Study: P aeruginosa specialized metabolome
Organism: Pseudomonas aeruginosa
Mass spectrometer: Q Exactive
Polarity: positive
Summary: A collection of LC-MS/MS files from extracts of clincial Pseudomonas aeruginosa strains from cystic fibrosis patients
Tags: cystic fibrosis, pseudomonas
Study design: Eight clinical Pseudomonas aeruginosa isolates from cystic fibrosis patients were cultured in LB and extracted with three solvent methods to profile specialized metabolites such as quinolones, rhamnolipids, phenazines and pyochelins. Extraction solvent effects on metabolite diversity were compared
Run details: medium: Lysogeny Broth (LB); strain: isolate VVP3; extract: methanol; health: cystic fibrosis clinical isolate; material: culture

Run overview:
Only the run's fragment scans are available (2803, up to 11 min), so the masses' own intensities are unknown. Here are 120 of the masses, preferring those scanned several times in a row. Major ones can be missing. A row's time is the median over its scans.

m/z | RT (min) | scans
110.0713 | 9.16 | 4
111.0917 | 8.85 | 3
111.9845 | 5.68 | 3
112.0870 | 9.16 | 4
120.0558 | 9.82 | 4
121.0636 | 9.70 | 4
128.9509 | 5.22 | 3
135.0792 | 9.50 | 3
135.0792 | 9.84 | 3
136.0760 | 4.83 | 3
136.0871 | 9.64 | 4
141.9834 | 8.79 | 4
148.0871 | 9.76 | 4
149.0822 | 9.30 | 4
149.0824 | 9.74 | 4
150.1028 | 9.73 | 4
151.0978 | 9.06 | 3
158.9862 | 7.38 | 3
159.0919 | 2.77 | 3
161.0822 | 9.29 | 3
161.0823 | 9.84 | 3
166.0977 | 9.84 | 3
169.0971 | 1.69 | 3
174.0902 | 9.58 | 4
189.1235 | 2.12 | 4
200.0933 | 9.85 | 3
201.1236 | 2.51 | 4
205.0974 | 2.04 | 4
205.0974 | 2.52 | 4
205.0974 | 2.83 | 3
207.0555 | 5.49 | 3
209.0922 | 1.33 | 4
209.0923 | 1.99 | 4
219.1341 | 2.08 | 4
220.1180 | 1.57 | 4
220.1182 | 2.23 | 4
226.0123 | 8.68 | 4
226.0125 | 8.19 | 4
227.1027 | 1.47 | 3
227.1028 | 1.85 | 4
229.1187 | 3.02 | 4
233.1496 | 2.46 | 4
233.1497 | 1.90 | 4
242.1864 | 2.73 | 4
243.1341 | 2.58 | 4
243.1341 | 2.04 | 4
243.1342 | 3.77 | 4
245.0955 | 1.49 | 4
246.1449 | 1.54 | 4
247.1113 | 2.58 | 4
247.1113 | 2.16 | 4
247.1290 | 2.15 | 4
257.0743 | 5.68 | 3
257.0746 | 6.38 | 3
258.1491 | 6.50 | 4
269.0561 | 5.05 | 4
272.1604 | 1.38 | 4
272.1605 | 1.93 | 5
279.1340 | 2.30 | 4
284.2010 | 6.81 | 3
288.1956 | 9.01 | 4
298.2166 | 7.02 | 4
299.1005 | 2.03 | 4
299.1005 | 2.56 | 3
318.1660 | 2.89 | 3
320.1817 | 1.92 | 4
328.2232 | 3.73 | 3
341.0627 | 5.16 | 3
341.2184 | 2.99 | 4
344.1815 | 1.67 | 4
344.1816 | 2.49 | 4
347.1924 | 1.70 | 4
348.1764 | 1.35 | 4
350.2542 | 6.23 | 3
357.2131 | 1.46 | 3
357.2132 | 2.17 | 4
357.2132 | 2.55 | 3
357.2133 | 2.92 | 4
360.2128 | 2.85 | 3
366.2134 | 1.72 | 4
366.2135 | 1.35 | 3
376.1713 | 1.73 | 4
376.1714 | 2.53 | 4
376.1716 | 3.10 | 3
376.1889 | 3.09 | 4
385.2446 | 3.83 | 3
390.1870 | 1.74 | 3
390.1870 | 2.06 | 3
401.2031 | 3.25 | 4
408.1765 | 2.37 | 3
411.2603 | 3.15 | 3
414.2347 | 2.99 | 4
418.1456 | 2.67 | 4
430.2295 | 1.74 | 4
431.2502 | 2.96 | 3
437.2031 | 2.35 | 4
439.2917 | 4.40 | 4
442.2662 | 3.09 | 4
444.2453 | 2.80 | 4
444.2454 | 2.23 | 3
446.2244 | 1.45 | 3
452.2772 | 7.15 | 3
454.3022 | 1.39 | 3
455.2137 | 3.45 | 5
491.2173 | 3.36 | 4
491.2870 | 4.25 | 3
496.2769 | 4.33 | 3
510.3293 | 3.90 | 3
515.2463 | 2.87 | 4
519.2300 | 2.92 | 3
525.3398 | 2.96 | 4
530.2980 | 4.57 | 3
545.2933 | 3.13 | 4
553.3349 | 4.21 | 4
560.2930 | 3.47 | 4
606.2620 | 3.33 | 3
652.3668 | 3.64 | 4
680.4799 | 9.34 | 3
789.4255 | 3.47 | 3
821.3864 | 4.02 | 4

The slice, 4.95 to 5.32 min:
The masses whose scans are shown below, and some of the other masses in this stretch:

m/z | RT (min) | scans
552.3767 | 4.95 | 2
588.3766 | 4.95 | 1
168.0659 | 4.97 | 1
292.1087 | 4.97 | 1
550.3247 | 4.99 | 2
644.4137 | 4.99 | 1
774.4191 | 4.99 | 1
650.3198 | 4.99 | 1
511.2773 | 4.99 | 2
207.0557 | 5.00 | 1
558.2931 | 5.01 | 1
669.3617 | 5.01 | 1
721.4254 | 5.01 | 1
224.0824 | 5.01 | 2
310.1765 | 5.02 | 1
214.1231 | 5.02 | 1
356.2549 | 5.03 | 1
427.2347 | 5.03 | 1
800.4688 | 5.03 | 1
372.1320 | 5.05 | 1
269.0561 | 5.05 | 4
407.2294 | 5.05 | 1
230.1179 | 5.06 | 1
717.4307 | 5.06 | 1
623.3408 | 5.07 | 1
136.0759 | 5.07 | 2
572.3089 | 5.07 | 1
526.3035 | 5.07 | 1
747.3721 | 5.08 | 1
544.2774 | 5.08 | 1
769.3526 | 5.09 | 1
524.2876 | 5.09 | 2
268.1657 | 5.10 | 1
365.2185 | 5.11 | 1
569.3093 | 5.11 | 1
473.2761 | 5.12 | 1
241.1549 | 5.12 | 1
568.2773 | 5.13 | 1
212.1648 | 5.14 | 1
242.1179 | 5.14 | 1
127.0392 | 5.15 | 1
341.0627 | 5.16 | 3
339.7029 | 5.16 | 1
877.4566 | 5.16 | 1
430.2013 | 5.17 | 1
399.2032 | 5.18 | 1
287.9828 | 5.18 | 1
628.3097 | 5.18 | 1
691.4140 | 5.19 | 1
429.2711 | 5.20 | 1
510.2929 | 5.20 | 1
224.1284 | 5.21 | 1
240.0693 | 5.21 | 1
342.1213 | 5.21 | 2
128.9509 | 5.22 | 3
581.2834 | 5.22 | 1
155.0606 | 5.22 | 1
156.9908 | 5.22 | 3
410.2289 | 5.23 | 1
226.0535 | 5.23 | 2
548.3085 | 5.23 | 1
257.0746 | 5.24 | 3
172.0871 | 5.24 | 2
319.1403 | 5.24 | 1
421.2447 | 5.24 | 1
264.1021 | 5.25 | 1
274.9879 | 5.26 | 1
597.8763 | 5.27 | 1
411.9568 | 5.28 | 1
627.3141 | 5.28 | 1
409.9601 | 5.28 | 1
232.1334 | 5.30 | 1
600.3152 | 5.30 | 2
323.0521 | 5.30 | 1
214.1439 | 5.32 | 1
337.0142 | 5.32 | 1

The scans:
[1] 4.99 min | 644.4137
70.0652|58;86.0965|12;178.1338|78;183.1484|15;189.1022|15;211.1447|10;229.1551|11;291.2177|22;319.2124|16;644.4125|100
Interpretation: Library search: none. Formula: undetermined. Low-mass fragments fit 86.0965 C5H12N+, 70.0652 C4H8N+.

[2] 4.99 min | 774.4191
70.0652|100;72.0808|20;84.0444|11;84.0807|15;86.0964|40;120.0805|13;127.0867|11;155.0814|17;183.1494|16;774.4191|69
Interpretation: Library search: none. Formula: undetermined. Low-mass fragments fit 155.0814 C7H11N2O2+, 86.0964 C5H12N+, 84.0807 C5H10N+, 72.0808 C4H10N+, 70.0652 C4H8N+.

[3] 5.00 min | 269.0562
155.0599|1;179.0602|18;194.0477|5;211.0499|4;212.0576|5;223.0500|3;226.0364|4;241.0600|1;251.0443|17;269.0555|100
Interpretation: Tentative: Phenazine-1,6-dicarboxylic acid (C14H8N2O4, [M+H]+), O=C(O)c1cccc2nc3c(C(=O)O)cccc3nc12, or a close isomer. (Diazanaphthalenes)

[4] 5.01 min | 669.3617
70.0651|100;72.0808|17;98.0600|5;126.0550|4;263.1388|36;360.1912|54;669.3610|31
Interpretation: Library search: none. Formula: undetermined. Low-mass fragments fit 72.0808 C4H10N+, 70.0651 C4H8N+.

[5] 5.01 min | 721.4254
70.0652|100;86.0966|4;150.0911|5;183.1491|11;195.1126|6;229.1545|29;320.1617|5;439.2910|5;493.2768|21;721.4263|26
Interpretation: Ion C34H57N8O9+, likely [M+H]+ of C34H56N8O9; structure open.

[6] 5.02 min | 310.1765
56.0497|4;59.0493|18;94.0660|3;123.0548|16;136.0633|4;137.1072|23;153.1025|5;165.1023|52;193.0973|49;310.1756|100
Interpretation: Ion C15H24N3O4+, likely [M+H]+ of C15H23N3O4; structure open. Class: Carboxylic acids and derivatives.

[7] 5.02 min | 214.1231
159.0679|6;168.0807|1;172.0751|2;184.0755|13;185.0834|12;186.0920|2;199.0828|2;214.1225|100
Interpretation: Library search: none. Candidate ion formulas, none certain: C14H16NO+, score 0.89. If right, neutral C14H15NO, [M+H]+. Mass differences fit C2H4 to 186.0920, C3H6 to 172.0751, C2H6O to 168.0807.

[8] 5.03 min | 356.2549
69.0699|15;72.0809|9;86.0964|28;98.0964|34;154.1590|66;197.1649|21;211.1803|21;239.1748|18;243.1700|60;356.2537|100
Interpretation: Ion C18H34N3O4+, likely [M+H]+ of C18H33N3O4; structure open.

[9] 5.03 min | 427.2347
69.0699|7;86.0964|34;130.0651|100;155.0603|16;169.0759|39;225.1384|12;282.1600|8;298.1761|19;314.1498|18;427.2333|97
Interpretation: Tentative composition C23H31N4O4+.

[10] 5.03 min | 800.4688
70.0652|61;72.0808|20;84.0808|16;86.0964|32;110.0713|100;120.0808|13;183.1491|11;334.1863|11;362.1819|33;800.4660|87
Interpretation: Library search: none. Formula: undetermined. Low-mass fragments fit 110.0713 C5H8N3+, 86.0964 C5H12N+, 84.0808 C5H10N+, 72.0808 C4H10N+, 70.0652 C4H8N+.

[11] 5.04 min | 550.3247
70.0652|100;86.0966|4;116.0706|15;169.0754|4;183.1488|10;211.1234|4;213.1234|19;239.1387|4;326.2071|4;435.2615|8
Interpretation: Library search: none. Formula: undetermined. Low-mass fragments fit 116.0706 C5H10NO2+, 70.0652 C4H8N+.

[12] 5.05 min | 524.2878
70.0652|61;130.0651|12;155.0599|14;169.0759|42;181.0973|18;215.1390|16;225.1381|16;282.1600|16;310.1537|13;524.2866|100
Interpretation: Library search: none. Formula: undetermined. Low-mass fragments fit 130.0651 C9H8N+, 70.0652 C4H8N+.

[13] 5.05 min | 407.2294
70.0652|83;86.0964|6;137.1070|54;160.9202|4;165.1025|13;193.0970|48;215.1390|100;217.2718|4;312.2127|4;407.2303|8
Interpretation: Ion C20H31N4O5+, likely [M+H]+ of C20H30N4O5; structure open.

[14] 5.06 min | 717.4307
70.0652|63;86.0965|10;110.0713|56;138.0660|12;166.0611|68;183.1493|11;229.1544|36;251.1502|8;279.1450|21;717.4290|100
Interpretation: Ion C35H57N8O8+, likely [M+H]+ of C35H56N8O8; structure open.

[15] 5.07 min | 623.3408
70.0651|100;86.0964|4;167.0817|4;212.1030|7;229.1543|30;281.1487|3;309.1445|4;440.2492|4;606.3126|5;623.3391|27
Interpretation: Ion C29H47N6O9+, likely [M+H]+ of C29H46N6O9; structure open.

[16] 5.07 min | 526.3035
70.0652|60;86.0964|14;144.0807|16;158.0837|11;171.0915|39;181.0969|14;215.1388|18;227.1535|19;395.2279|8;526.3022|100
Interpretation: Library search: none. Formula: undetermined. Low-mass fragments fit 171.0915 C11H11N2+, 144.0807 C10H10N+, 86.0964 C5H12N+, 70.0652 C4H8N+.

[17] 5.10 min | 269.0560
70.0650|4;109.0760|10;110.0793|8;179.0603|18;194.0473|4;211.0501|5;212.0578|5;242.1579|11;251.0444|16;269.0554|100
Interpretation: Tentatively Phenazine-1,6-dicarboxylic acid, O=C(O)c1cccc2nc3c(C(=O)O)cccc3nc12 (C14H8N2O4, [M+H]+).
Possible structures for C14H8N2O4 [M+H]+ (probability): Phenazine-1,6-dicarboxylic acid, O=C(O)c1cccc2nc3c(C(=O)O)cccc3nc12: 0.54; phenazine-1,9-dicarboxylic acid, O=C(O)c1cccc2nc3cccc(C(=O)O)c3nc12: 0.04; 6-formyloxyphenazine-1-carboxylic acid, O=COc1cccc2nc3c(C(=O)O)cccc3nc12: 0.03; something else: 0.39

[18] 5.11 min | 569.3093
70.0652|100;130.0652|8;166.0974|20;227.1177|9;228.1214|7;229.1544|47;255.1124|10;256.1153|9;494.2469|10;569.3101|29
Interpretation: Tentative composition C29H41N6O6+.

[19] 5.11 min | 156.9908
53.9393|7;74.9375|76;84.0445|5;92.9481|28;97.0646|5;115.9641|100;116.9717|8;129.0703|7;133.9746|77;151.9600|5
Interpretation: Likely inorganic or metal-containing ion.

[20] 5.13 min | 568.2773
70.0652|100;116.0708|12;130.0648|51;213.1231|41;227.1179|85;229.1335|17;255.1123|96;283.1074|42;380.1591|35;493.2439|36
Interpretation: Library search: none. Formula: undetermined. Mass differences fit C2H5NO2 to 493.2439. Low-mass fragments fit 130.0648 C9H8N+, 116.0708 C5H10NO2+, 70.0652 C4H8N+.

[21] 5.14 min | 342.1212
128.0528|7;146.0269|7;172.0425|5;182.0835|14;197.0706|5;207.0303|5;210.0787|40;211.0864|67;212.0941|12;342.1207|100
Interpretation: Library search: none. Formula: undetermined. Mass differences fit C5H8O4 to 210.0787.

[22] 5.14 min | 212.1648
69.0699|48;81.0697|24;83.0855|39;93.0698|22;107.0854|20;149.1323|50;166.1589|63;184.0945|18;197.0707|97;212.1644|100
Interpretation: The ion is C12H22NO2+.

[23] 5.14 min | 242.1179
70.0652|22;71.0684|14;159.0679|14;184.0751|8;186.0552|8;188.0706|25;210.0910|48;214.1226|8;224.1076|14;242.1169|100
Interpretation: The ion is C15H16NO2+.

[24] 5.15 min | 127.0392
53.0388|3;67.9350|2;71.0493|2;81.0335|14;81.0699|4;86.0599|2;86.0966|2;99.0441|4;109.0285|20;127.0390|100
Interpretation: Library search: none. Formula: undetermined. Mass differences fit H2O to 109.0285, CO to 99.0441, CH2O2 to 81.0335, C2H2O3 to 53.0388. Low-mass fragments fit 109.0285 C6H5O2+, 99.0441 C5H7O2+, 81.0335 C5H5O+, 71.0493 C4H7O+, 53.0388 C4H5+.

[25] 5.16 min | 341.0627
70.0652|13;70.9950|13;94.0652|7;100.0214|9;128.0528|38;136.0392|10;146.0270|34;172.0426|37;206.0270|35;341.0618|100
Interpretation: Ion C14H17N2O4S2+, likely [M+H]+ of C14H16N2O4S2; structure open.

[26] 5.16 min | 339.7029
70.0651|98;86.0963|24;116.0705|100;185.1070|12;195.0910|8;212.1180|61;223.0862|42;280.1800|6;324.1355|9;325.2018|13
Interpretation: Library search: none. Formula: undetermined. Low-mass fragments fit 116.0705 C5H10NO2+, 86.0963 C5H12N+, 70.0651 C4H8N+.

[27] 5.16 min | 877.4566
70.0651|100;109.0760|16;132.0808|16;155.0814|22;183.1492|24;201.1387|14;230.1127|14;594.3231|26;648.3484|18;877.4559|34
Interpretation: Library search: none. Formula: undetermined. Low-mass fragments fit 155.0814 C7H11N2O2+, 132.0808 C9H10N+, 109.0760 C6H9N2+, 70.0651 C4H8N+.

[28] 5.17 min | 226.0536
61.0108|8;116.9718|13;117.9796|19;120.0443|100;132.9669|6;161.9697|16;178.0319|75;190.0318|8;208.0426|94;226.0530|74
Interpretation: Ion C10H12NO3S+, likely [M+H]+ of C10H11NO3S; structure open.
Possible structures for C10H11NO3S [M+H]+ (probability): OCC1N=C(c2ccccc2O)SC1O (in silico): 0.05; Oc1ccccc1C1=NC(C(O)O)CS1 (in silico): 0.04; OCC1(O)CSC(c2ccccc2O)=N1 (in silico): 0.03; something else: 0.88

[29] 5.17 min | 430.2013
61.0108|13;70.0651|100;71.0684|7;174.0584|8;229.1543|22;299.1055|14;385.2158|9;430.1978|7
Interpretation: Ion C19H32N3O6S+, likely [M+H]+ of C19H31N3O6S; structure open.

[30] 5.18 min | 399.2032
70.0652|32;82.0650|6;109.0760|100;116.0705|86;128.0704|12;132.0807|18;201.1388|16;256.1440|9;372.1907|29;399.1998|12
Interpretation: Ion C21H27N4O4+, likely [M+H]+ of C21H26N4O4; structure open. Class: Carboxylic acids and derivatives.
Possible structures for C21H26N4O4 [M+H]+ (probability): N#CCN1CCCC1C(=O)NC(Cc1ccccc1)C(=O)N1CCCC1C(=O)O (in silico): 0.17; something else: 0.83

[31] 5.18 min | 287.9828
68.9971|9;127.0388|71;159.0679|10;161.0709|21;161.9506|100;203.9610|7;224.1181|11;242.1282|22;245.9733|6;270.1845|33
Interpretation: Ion C11H8Cl2NO4+, likely [M+H]+ of C11H7Cl2NO4; structure open. Class: Organooxygen compounds.
Possible structures for C11H7Cl2NO4 [M+H]+ (probability): O=C(c1cc(Cl)c(Cl)[nH]1)c1c(O)cc(O)cc1O (in silico): 0.07; O=C(c1cc(Cl)c(Cl)[nH]1)c1ccc(O)c(O)c1O: 0.03; something else: 0.90

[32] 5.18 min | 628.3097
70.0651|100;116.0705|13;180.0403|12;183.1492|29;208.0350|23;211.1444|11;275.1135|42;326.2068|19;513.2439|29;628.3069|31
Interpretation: Ion C30H42N7O8+, likely [M+H]+ of C30H41N7O8; structure open.

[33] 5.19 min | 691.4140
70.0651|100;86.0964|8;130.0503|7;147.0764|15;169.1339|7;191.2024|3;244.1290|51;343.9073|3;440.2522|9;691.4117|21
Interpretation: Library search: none. Formula: undetermined. Low-mass fragments fit 169.1339 C9H17N2O+, 147.0764 C5H11N2O3+, 130.0503 C5H8NO3+, 86.0964 C5H12N+, 70.0651 C4H8N+.

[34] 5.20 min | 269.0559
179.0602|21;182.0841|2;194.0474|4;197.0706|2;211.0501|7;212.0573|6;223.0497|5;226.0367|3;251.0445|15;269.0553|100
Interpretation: Formula C14H8N2O4, ion [M+H]+. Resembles Phenazine-1,6-dicarboxylic acid (O=C(O)c1cccc2nc3c(C(=O)O)cccc3nc12) but not peak for peak; possibly an isomer.

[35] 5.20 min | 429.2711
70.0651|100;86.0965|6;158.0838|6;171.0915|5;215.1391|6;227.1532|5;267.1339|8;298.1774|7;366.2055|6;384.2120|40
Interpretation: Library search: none. Candidate ion formulas, none certain: C20H37N4O6+, score 0.60. If right, neutral C20H36N4O6, [M+H]+. Mass differences fit C2H7N to 384.2120. Low-mass fragments fit 86.0965 C5H12N+, 70.0651 C4H8N+.

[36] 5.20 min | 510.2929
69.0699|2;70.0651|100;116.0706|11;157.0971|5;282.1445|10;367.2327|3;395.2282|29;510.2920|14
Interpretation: Ion C24H40N5O7+, likely [M+H]+ of C24H39N5O7; structure open. Class: Polypeptides.
Possible structures for C24H39N5O7 [M+H]+ (probability): CCC(C)C(NC(=O)C1CCCN1C(=O)C(CO)NC(=O)C1CCCN1)C(=O)N1CCCC1C(=O)O (in silico): 0.16; CCC(C)C(NC(=O)C1CCCN1C(=O)C1CCCN1C(=O)C(N)CO)C(=O)N1CCCC1C(=O)O (in silico): 0.05; something else: 0.79

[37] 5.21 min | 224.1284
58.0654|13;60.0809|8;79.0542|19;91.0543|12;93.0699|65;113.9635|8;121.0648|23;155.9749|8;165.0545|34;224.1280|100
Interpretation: The ion is C12H18NO3+.
Possible structures for C12H18NO3 [M]+ (probability): tyrosine betaine, C[N+](C)(C)C(Cc1ccc(O)cc1)C(=O)O: 0.10; C[N+](C)(C)CC(OC(=O)O)c1ccccc1 (in silico): 0.05; something else: 0.85

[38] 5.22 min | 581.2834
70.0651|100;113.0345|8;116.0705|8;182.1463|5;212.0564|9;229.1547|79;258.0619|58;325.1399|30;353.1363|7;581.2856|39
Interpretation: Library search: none. Formula: undetermined. Low-mass fragments fit 116.0705 C5H10NO2+, 113.0345 C4H5N2O2+, 70.0651 C4H8N+.

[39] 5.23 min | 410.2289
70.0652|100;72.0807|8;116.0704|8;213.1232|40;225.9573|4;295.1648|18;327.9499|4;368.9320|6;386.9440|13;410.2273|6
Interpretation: Ion C20H32N3O6+, likely [M+H]+ of C20H31N3O6; structure open.
Possible structures for C20H31N3O6 [M+H]+ (probability): CC(C)(C)OC(=O)N1CCCC1C(=O)N1CCCC1C(=O)N1CCCC1C(=O)O: 0.10; CC(C)C(=O)C(=O)NC(C(=O)N1CCCC1C(=O)N1CCCC1C(=O)O)C(C)C (in silico): 0.06; something else: 0.84

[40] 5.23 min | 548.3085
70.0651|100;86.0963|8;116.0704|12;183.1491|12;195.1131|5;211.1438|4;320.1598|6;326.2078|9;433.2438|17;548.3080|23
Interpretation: Ion C27H42N5O7+, likely [M+H]+ of C27H41N5O7; structure open. Class: Polypeptides.

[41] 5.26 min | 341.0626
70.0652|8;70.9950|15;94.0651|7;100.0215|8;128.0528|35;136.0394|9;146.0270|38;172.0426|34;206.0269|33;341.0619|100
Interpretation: Ion C14H17N2O4S2+, likely [M+H]+ of C14H16N2O4S2; structure open. Class: Carboxylic acids and derivatives.

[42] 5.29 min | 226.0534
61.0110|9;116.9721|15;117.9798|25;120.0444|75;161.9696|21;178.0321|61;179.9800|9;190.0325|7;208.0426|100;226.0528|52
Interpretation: Ion C10H12NO3S+, likely [M+H]+ of C10H11NO3S; structure open.
Possible structures for C10H11NO3S [M+H]+ (probability): OCC1N=C(c2ccccc2O)SC1O (in silico): 0.05; Oc1ccccc1C1=NC(C(O)O)CS1 (in silico): 0.04; OCC1(O)CSC(c2ccccc2O)=N1 (in silico): 0.03; something else: 0.88

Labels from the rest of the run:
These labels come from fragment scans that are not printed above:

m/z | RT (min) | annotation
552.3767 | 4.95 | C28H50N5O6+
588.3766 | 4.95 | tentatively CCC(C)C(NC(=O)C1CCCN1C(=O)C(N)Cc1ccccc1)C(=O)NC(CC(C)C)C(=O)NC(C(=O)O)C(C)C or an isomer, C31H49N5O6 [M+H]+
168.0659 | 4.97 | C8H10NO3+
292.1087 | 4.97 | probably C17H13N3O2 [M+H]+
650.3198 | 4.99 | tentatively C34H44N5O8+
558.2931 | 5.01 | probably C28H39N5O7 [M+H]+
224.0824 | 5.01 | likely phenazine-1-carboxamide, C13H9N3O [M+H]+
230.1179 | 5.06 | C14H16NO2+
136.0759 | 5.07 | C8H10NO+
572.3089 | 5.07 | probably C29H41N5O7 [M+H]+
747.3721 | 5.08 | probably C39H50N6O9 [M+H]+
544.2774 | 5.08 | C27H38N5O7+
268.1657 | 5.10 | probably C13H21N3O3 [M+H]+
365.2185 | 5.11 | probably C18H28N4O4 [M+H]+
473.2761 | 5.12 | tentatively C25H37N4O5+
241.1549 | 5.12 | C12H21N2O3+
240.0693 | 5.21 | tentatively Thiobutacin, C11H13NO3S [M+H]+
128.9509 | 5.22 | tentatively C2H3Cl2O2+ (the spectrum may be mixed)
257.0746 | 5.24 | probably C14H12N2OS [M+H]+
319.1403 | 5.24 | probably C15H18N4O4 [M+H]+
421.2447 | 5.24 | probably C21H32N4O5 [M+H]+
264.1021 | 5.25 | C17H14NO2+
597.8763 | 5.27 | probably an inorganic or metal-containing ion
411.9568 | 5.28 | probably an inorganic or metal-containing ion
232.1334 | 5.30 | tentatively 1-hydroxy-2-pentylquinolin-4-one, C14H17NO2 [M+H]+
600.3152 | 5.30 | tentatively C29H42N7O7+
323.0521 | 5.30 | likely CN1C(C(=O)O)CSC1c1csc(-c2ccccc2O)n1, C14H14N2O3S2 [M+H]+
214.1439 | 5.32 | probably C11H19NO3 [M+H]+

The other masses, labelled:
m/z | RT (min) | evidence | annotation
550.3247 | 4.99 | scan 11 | unknown
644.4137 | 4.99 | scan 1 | unknown
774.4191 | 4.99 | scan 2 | unknown
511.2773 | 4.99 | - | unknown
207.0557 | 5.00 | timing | probably [M+H-NH3]+ of the molecule that gives 224.0824 (likely phenazine-1-carboxamide)
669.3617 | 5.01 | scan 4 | unknown
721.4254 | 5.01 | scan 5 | probably C34H56N8O9 [M+H]+
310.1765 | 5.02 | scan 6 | probably C15H23N3O4 [M+H]+
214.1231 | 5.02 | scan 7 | unknown
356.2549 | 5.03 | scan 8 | probably C18H33N3O4 [M+H]+
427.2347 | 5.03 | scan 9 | tentatively C23H31N4O4+
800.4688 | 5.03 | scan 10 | unknown
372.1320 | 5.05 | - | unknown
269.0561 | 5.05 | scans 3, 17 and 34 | tentatively Phenazine-1,6-dicarboxylic acid or an isomer, C14H8N2O4 [M+H]+
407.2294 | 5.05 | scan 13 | probably C20H30N4O5 [M+H]+
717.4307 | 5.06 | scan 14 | probably C35H56N8O8 [M+H]+
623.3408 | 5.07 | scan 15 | probably C29H46N6O9 [M+H]+
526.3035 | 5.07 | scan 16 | unknown
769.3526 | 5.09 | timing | probably [M+Na]+ of the molecule that gives 747.3721 (C39H50N6O9)
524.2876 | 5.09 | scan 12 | unknown
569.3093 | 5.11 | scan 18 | tentatively C29H41N6O6+
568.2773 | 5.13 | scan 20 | unknown
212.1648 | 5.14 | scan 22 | C12H22NO2+
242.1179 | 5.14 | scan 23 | C15H16NO2+
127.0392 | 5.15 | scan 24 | unknown
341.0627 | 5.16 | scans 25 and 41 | probably C14H16N2O4S2 [M+H]+
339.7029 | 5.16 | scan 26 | unknown
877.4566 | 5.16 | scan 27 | unknown
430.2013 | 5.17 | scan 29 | probably C19H31N3O6S [M+H]+
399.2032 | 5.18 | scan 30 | probably C21H26N4O4 [M+H]+
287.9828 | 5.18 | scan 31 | probably C11H7Cl2NO4 [M+H]+
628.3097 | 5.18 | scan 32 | probably C30H41N7O8 [M+H]+
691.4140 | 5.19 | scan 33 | unknown
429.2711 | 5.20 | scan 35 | unknown
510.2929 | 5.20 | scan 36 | probably C24H39N5O7 [M+H]+
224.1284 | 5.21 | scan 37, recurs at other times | C12H18NO3+ (perhaps background, or a peak's tail)
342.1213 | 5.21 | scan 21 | unknown
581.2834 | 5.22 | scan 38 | unknown
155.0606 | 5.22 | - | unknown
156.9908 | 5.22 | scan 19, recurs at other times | probably an inorganic or metal-containing ion (perhaps background, or a peak's tail)
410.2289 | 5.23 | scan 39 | probably C20H31N3O6 [M+H]+
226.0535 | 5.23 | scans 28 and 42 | probably C10H11NO3S [M+H]+
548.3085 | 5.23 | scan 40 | probably C27H41N5O7 [M+H]+
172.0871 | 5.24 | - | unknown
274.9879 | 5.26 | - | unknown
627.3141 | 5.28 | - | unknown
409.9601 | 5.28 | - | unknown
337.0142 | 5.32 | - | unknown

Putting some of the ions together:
- At 5.01 min, 2 masses probably come from one molecule, likely phenazine-1-carboxamide (C13H9N3O): 224.0824 [M+H]+ and 207.0557 [M+H-NH3]+.
- At 5.08 min, 2 masses probably come from one molecule, C39H50N6O9: 747.3721 [M+H]+ and 769.3526 [M+Na]+.